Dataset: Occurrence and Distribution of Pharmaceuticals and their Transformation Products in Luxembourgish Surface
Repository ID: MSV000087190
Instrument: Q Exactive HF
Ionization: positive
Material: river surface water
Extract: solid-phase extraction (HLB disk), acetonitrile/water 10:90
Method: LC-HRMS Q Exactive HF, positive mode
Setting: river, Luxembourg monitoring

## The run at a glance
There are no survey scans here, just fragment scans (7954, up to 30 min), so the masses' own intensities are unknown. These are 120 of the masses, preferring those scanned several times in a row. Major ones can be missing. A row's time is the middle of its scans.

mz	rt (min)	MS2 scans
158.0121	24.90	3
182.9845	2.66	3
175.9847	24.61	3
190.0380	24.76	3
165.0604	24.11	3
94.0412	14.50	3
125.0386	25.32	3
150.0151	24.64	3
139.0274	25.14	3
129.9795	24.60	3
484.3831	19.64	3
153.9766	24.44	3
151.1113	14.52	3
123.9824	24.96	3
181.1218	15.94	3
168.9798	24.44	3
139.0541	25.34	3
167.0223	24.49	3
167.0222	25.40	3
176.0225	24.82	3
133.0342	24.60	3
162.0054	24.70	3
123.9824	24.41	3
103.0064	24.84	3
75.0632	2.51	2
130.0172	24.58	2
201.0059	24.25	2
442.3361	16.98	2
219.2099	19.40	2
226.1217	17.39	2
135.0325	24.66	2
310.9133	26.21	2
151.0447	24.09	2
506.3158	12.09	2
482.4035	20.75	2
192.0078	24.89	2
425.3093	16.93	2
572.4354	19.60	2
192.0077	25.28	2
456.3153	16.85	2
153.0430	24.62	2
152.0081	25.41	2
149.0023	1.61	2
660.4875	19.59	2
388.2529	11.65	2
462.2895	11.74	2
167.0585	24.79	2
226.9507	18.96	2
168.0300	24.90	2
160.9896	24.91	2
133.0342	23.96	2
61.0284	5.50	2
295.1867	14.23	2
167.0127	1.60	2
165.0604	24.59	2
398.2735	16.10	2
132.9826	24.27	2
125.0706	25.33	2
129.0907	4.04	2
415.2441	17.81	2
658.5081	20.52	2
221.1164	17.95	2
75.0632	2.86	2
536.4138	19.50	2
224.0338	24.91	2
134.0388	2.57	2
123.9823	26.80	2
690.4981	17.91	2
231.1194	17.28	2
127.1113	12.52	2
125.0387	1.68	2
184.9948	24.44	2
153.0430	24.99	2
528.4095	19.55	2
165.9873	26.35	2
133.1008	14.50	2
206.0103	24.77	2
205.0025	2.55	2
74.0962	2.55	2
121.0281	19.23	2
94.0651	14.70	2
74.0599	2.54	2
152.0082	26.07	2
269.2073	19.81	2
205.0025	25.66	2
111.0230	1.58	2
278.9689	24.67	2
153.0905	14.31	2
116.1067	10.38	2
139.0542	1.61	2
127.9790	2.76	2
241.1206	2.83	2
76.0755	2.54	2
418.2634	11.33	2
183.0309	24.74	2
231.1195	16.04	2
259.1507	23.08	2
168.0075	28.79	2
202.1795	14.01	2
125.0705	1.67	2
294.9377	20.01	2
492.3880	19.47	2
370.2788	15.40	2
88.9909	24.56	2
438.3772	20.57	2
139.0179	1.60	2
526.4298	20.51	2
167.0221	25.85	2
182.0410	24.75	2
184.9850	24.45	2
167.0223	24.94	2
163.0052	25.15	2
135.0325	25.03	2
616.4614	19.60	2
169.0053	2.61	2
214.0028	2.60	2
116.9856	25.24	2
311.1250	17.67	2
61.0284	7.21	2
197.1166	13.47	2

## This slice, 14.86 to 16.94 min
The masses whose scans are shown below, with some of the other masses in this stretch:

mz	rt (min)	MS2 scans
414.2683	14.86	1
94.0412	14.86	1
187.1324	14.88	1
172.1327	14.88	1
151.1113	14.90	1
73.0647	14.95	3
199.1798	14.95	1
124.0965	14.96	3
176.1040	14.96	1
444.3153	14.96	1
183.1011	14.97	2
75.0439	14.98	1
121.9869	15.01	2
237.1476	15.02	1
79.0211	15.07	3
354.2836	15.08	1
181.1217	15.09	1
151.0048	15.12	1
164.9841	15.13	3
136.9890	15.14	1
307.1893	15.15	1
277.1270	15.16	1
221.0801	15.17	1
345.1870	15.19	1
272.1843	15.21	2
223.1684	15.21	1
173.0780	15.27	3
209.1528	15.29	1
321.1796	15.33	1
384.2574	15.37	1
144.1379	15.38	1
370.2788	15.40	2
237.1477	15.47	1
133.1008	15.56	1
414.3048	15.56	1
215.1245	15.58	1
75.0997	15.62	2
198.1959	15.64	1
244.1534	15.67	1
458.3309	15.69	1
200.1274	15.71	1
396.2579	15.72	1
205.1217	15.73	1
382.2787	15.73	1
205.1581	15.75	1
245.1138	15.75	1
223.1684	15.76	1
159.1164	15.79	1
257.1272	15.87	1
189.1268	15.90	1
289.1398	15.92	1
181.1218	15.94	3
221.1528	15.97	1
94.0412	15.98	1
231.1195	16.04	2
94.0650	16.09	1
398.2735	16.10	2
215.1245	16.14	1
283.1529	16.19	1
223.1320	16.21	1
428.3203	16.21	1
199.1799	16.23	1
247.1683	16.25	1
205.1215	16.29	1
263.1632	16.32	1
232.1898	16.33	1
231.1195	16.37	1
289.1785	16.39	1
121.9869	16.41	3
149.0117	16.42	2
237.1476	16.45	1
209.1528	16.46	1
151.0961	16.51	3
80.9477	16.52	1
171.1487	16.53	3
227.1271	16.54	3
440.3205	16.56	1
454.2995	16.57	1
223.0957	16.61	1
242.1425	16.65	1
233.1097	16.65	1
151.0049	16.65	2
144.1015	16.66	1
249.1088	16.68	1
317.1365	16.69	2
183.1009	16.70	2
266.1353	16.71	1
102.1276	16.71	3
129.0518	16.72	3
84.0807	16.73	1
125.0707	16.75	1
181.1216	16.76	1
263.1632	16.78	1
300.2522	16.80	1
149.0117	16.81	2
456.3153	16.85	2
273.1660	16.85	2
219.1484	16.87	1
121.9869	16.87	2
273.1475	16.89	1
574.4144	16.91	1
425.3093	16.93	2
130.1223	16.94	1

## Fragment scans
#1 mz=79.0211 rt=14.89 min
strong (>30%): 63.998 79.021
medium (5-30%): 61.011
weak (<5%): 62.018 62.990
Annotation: Dimethyl sulfoxide, C[S+](C)[O-]; C2H6OS, [M+H]+. No standard was run.
Ranked candidates for C2H6OS [M+H]+: 90% Dimethyl sulfoxide, C[S+](C)[O-]; 10% something else
Peaks: 61.011 = C2H5S+ (H2O lost); 79.021 = C2H7OS+ (precursor)

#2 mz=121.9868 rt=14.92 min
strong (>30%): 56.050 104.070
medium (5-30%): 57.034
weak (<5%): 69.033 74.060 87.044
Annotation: No confident formula. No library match.

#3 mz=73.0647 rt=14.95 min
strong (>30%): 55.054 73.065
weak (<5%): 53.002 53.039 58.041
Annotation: C4H9O+; most likely C4H8O as [M+H]+. No structure assigned. Likely class: Organooxygen compounds.
Ranked candidates for C4H8O [M+H]+: 47% Butanone, CCC(C)=O; 11% 2-methylpropanal, CC(C)C=O; 42% something else
Peaks: 55.054 = C4H7+ (H2O lost); 73.065 = C4H9O+ (precursor)

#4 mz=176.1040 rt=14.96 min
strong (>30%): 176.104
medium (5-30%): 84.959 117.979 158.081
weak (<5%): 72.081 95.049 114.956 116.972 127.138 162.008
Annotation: Tentative composition C9H15NNaO+. This ion alone may not settle the call.

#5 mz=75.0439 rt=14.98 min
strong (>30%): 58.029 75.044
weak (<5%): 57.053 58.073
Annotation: C3H7O2+; most likely C3H6O2 as [M+H]+. No structure assigned.

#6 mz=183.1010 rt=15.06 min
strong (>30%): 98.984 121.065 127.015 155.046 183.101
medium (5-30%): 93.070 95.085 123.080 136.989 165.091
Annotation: C10H15O3+; most likely C10H14O3 as [M+H]+. No structure assigned.

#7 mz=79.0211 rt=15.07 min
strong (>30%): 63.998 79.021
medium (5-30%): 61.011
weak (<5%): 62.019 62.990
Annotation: Dimethyl sulfoxide, C[S+](C)[O-]; C2H6OS, [M+H]+. No standard was run.
Ranked candidates for C2H6OS [M+H]+: 90% Dimethyl sulfoxide, C[S+](C)[O-]; 10% something else
Peaks: 61.011 = C2H5S+ (H2O lost); 79.021 = C2H7OS+ (precursor)

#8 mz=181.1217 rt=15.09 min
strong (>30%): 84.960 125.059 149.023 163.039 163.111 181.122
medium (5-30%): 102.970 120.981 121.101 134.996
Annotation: C11H17O2+; most likely C11H16O2 as [M+H]+. No structure assigned. Some main peaks are unassigned, so the spectrum may be mixed.

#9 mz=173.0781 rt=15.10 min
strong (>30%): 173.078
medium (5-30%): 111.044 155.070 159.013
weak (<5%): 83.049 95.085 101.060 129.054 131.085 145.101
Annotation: Fragments with one fitting formula: 101.060 C5H9O2+. No confident formula. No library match.

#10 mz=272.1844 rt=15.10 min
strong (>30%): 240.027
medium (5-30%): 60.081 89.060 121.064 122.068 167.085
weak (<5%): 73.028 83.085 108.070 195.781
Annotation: Fragments with one fitting formula: 89.060 C4H9O2+, 60.081 C3H10N+. No confident formula. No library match.

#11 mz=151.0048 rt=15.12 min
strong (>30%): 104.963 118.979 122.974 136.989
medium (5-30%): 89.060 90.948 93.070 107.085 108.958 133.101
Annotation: Likely inorganic or metal-containing ion.

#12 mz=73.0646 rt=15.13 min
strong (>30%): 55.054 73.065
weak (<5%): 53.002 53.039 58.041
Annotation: C4H9O+; most likely C4H8O as [M+H]+. No structure assigned. Likely class: Organooxygen compounds.
Ranked candidates for C4H8O [M+H]+: 47% Butanone, CCC(C)=O; 11% 2-methylpropanal, CC(C)C=O; 42% something else
Peaks: 55.054 = C4H7+ (H2O lost); 73.065 = C4H9O+ (precursor)

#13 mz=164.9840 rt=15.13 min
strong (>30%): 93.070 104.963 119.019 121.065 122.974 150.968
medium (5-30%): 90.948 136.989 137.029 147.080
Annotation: Reads as iron adduct ion (FeC3H9O4+). A better scan would help confirm this.

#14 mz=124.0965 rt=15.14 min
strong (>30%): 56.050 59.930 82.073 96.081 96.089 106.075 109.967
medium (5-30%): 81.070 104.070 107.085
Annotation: Tentative composition C4H14NO3+. A better scan would help confirm this.

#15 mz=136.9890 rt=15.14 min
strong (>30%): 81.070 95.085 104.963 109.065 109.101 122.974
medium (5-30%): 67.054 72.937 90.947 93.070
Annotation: Reads as iron adduct ion (FeC2H9O3+). A better scan would help confirm this.

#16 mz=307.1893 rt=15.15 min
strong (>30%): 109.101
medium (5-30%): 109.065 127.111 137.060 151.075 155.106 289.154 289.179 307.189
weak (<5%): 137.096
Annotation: Composition C18H27O4+; not identified further. A better scan would help confirm this.
Peaks: 109.065 = C7H9O+; 109.101 = C8H13+; 127.111 = C8H15O+; 137.060 = C8H9O2+; 137.096 = C9H13O+; 151.075 = C9H11O2+; 155.106 = C9H15O2+; 289.179 = C18H25O3+ (H2O lost); 307.189 = C18H27O4+ (precursor)

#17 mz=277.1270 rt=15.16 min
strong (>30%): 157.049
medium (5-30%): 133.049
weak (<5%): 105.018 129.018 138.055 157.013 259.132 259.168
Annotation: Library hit: Triethyl citrate; C12H20O7; [M+H]+; CCOC(=O)CC(O)(CC(=O)OCC)C(=O)OCC. Belongs to Organic acids and derivatives > Carboxylic acids and derivatives.
Peaks: 105.018 = C3H5O4+; 129.018 = C5H5O4+; 133.049 = C5H9O4+; 157.049 = C7H9O4+

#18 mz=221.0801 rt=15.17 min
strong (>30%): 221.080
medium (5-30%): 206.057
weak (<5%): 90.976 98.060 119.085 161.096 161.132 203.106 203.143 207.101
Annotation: Tentative composition C12H13O4+. A better scan would help confirm this.

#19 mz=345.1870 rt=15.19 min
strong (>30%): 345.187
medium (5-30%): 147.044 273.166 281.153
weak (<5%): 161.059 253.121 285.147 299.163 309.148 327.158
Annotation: C15H30NaO7+; most likely C15H30O7 as [M+Na]+. No structure assigned.
Ranked candidates for C15H30O7 [M+Na]+: 53% CCCCOCCOCCOCCOCCOCCC(=O)O; 47% something else
Peaks: 147.044 = C9H7O2+; 161.059 = C10H9O2+; 273.166 = C12H26NaO5+ (C3H4O2 lost); 345.187 = C15H30NaO7+ (precursor)

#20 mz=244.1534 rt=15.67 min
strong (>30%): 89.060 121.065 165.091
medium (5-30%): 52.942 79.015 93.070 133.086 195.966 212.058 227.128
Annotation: [M+NH4]+ of C12H18O4; best candidate, uncertain: 2-[2-(2-phenoxyethoxy)ethoxy]ethanol, OCCOCCOCCOc1ccccc1. Likely class: Phenol ethers.
Ranked candidates for C12H18O4 [M+NH4]+: 63% 2-[2-(2-phenoxyethoxy)ethoxy]ethanol, OCCOCCOCCOc1ccccc1; 37% something else
Peaks: 89.060 = C4H9O2+; 93.070 = C7H9+; 121.065 = C8H9O+; 133.086 = C6H13O3+; 165.091 = C10H13O2+; 227.128 = C12H19O4+ (NH3 lost)

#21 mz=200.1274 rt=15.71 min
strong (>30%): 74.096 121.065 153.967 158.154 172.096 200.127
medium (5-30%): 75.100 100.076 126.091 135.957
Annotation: Tentative composition C10H18NO3+.

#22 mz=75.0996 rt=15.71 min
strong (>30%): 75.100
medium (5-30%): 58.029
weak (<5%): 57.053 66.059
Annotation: Tentative composition C4H12N+. What was isolated is the M+1 isotope of that ion.

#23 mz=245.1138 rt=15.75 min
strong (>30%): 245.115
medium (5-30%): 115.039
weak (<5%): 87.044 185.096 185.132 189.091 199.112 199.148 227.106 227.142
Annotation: Composition C13H18NaO3+; not identified further. This ion alone may not settle the call.
Peaks: 87.044 = C4H7O2+; 115.039 = C5H7O3+; 185.096 = C13H13O+; 189.091 = C12H13O2+; 245.115 = C13H18NaO3+ (precursor)

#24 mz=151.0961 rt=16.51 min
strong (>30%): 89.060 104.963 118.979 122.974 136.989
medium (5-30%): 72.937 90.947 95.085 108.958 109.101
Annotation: C6H15O4+; most likely C6H14O4 as [M+H]+. No structure assigned. Some main peaks are unassigned, so the spectrum may be mixed.

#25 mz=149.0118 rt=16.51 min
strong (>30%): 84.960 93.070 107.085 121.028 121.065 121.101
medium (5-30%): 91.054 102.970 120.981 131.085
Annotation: Losses from the precursor: C2H4 to 120.981, C2H6O to 102.970. No confident formula. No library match.

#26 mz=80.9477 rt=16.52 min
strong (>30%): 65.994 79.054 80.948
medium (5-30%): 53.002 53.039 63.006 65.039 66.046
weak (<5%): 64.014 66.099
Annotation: No confident formula. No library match.

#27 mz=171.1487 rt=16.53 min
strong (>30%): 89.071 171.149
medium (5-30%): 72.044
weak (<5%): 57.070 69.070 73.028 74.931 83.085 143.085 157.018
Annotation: [M+H]+ of C9H18N2O; a weak lead is 3-Cyclohexyl-1,1-dimethylurea, CN(C)C(=O)NC1CCCCC1 or something close to it.
Ranked candidates for C9H18N2O [M+H]+: 37% 3-Cyclohexyl-1,1-dimethylurea, CN(C)C(=O)NC1CCCCC1; 63% something else
Peaks: 57.070 = C4H9+; 69.070 = C5H9+; 72.044 = C3H6NO+ (C6H13N lost); 83.085 = C6H11+ (C3H8N2O lost); 89.071 = C3H9N2O+ (C6H10 lost); 171.149 = C9H19N2O+ (precursor)

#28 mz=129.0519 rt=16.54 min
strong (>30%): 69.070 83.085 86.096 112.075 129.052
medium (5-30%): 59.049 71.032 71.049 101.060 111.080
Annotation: Fragments with one fitting formula: 59.049 C3H7O+. No confident formula. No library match.

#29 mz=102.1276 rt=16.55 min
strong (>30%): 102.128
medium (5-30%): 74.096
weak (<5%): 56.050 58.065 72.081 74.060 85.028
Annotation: Likely Triethylamine, CCN(CC)CC (C6H15N, [M+H]+). Likely class: Organonitrogen compounds.
Ranked candidates for C6H15N [M+H]+: 76% Triethylamine, CCN(CC)CC; 24% something else
Peaks: 58.065 = C3H8N+ (C3H8 lost); 72.081 = C4H10N+ (C2H6 lost); 74.096 = C4H12N+ (C2H4 lost); 102.128 = C6H16N+ (precursor)

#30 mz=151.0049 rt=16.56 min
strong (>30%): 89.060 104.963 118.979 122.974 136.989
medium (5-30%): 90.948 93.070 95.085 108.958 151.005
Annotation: Likely inorganic or metal-containing ion.

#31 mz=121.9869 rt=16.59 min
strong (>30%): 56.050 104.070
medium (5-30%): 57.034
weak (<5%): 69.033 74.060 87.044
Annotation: No confident formula. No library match.

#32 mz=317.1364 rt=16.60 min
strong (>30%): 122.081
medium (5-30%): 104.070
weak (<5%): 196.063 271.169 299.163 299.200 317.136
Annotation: Fragments with one fitting formula: 122.081 C4H12NO3+, 104.070 C4H10NO2+. Tentative formulas, best first: C12H22N4O4P+ 0.11. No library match.

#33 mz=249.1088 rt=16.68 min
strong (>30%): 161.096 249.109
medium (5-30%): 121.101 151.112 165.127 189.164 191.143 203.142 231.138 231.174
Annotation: Tentative composition C12H18NaO4+.
Peaks: 121.101 = C9H13+; 151.112 = C10H15O+ (C2H3NaO3 lost); 161.096 = C11H13O+; 165.127 = C11H17O+ (CHNaO3 lost); 249.109 = C12H18NaO4+ (precursor)

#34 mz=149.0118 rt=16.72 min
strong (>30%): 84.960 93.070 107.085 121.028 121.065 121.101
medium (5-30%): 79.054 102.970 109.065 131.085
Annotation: Losses from the precursor: C2H6O to 102.970. No confident formula. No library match.

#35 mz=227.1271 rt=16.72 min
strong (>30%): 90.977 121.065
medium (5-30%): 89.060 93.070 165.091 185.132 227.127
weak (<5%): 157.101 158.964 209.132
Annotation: Composition C12H19O4+; not identified further.
Peaks: 89.060 = C4H9O2+; 93.070 = C7H9+; 121.065 = C8H9O+; 165.091 = C10H13O2+ (C2H6O2 lost); 227.127 = C12H19O4+ (precursor)

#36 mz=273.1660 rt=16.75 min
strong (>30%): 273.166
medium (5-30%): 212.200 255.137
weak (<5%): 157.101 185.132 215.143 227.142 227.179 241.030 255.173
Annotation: Fragments with one fitting formula: 157.101 C12H13+. No confident formula. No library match.

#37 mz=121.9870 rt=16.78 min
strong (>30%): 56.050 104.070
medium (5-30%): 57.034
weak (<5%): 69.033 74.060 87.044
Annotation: No confident formula. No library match.

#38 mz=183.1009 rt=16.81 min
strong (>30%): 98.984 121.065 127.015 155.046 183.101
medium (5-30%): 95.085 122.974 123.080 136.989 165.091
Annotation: C10H15O3+; most likely C10H14O3 as [M+H]+. No structure assigned.

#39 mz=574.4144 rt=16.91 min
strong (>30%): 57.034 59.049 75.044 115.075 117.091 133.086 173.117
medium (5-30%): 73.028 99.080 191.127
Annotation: C27H60NO11+; most likely C27H56O11 as [M+NH4]+. No structure assigned.
Peaks: 57.034 = C3H5O+; 59.049 = C3H7O+; 73.028 = C3H5O2+; 75.044 = C3H7O2+; 99.080 = C6H11O+; 115.075 = C6H11O2+; 117.091 = C6H13O2+; 133.086 = C6H13O3+; 173.117 = C9H17O3+; 191.127 = C9H19O4+

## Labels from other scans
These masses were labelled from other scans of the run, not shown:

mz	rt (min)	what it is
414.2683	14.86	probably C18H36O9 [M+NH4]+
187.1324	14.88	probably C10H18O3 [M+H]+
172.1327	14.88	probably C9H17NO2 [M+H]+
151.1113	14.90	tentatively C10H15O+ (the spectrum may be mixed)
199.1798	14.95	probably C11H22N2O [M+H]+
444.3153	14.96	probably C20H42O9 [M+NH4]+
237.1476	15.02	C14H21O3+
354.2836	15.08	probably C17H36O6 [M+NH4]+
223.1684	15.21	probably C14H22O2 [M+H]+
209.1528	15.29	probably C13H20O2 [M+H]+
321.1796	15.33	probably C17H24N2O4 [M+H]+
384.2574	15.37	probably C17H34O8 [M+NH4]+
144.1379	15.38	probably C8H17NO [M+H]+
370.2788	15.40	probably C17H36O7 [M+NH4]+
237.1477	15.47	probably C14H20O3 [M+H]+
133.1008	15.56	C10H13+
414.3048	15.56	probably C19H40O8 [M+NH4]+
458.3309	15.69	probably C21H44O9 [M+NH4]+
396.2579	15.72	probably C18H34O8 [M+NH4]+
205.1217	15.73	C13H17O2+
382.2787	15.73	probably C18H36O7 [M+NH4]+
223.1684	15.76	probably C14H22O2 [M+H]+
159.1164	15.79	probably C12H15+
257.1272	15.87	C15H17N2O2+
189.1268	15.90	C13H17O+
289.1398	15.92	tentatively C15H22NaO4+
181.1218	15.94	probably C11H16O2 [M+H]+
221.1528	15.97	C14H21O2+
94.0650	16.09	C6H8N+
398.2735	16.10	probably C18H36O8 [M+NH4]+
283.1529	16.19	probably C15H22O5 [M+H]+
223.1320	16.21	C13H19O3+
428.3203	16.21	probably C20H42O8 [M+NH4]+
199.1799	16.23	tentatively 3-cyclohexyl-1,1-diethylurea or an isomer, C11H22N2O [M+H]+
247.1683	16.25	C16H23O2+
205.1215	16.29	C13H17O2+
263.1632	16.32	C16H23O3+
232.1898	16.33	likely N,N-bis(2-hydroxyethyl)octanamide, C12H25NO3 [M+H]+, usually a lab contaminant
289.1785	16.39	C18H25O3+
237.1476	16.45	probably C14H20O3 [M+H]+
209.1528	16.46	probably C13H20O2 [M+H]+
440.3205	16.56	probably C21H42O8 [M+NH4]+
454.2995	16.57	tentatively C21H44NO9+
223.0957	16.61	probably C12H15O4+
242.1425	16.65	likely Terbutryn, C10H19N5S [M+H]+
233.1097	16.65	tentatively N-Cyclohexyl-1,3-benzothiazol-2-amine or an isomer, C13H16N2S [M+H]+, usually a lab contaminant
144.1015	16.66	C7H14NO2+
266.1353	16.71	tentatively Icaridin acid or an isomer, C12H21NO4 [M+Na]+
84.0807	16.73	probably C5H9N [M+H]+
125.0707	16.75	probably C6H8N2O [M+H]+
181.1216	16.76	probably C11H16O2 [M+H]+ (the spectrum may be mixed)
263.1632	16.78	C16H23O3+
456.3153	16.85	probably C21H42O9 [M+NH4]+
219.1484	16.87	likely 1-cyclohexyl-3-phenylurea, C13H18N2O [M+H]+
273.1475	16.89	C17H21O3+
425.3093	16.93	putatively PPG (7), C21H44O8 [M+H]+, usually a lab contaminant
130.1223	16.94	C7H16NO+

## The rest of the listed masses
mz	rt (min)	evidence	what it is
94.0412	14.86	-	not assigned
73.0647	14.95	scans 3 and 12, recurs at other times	probably C4H8O [M+H]+ (perhaps background, or a peak's tail)
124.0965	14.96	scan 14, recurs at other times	tentatively C4H14NO3+ (perhaps background, or a peak's tail)
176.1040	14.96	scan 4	tentatively C9H15NNaO+
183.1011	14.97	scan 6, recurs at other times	probably C10H14O3 [M+H]+ (perhaps background, or a peak's tail)
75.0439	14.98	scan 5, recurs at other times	probably C3H6O2 [M+H]+ (perhaps background, or a peak's tail)
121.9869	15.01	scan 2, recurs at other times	not assigned (perhaps background, or a peak's tail)
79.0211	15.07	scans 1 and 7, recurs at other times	Dimethyl sulfoxide, C2H6OS [M+H]+, usually a lab contaminant (perhaps background, or a peak's tail)
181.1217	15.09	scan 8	probably C11H16O2 [M+H]+ (the spectrum may be mixed)
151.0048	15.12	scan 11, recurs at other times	probably an inorganic or metal-containing ion (perhaps background, or a peak's tail)
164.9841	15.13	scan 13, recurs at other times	probably an iron adduct ion (perhaps background, or a peak's tail)
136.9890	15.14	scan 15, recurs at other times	probably an iron adduct ion (perhaps background, or a peak's tail)
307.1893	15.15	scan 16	probably C18H27O4+
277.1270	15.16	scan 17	putatively Triethyl citrate, C12H20O7 [M+H]+, usually a lab contaminant
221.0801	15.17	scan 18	tentatively C12H13O4+
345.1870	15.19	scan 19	probably C15H30O7 [M+Na]+
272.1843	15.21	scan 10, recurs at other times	not assigned (perhaps background, or a peak's tail)
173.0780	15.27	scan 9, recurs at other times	not assigned (perhaps background, or a peak's tail)
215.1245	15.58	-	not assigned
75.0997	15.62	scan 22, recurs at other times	perhaps an isotope peak of C4H12N+ (perhaps background, or a peak's tail)
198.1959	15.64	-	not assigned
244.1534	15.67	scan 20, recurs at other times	tentatively 2-[2-(2-phenoxyethoxy)ethoxy]ethanol, C12H18O4 [M+NH4]+, usually a lab contaminant (perhaps background, or a peak's tail)
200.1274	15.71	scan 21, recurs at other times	tentatively C10H18NO3+ (perhaps background, or a peak's tail)
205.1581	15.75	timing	probably [M+H-H2O]+ of the molecule that gives 223.1684 (C14H22O2)
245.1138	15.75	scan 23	probably C13H18NaO3+
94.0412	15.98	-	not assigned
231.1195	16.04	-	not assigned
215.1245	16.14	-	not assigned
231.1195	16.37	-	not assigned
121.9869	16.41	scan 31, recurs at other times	not assigned (perhaps background, or a peak's tail)
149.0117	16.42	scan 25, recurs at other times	not assigned (perhaps background, or a peak's tail)
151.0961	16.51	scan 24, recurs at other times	probably C6H14O4 [M+H]+ (the spectrum may be mixed) (perhaps background, or a peak's tail)
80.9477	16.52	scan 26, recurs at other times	not assigned (perhaps background, or a peak's tail)
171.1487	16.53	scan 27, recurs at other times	tentatively 3-Cyclohexyl-1,1-dimethylurea or an isomer, C9H18N2O [M+H]+ (perhaps background, or a peak's tail)
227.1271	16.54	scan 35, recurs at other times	C12H19O4+ (perhaps background, or a peak's tail)
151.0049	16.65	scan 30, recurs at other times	probably an inorganic or metal-containing ion (perhaps background, or a peak's tail)
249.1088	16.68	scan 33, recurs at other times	tentatively C12H18NaO4+ (perhaps background, or a peak's tail)
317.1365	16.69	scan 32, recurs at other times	not assigned (perhaps background, or a peak's tail)
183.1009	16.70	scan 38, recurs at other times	probably C10H14O3 [M+H]+ (perhaps background, or a peak's tail)
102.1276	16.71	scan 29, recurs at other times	likely Triethylamine, C6H15N [M+H]+, usually a lab contaminant (perhaps background, or a peak's tail)
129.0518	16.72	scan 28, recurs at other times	not assigned (perhaps background, or a peak's tail)
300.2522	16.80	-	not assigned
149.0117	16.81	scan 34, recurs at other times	not assigned (perhaps background, or a peak's tail)
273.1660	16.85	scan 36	not assigned
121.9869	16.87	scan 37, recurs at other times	not assigned (perhaps background, or a peak's tail)
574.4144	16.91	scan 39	probably C27H56O11 [M+NH4]+

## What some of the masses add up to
- At 15.76 min, 2 masses probably come from one molecule, C14H22O2: 223.1684 [M+H]+ and 205.1581 [M+H-H2O]+.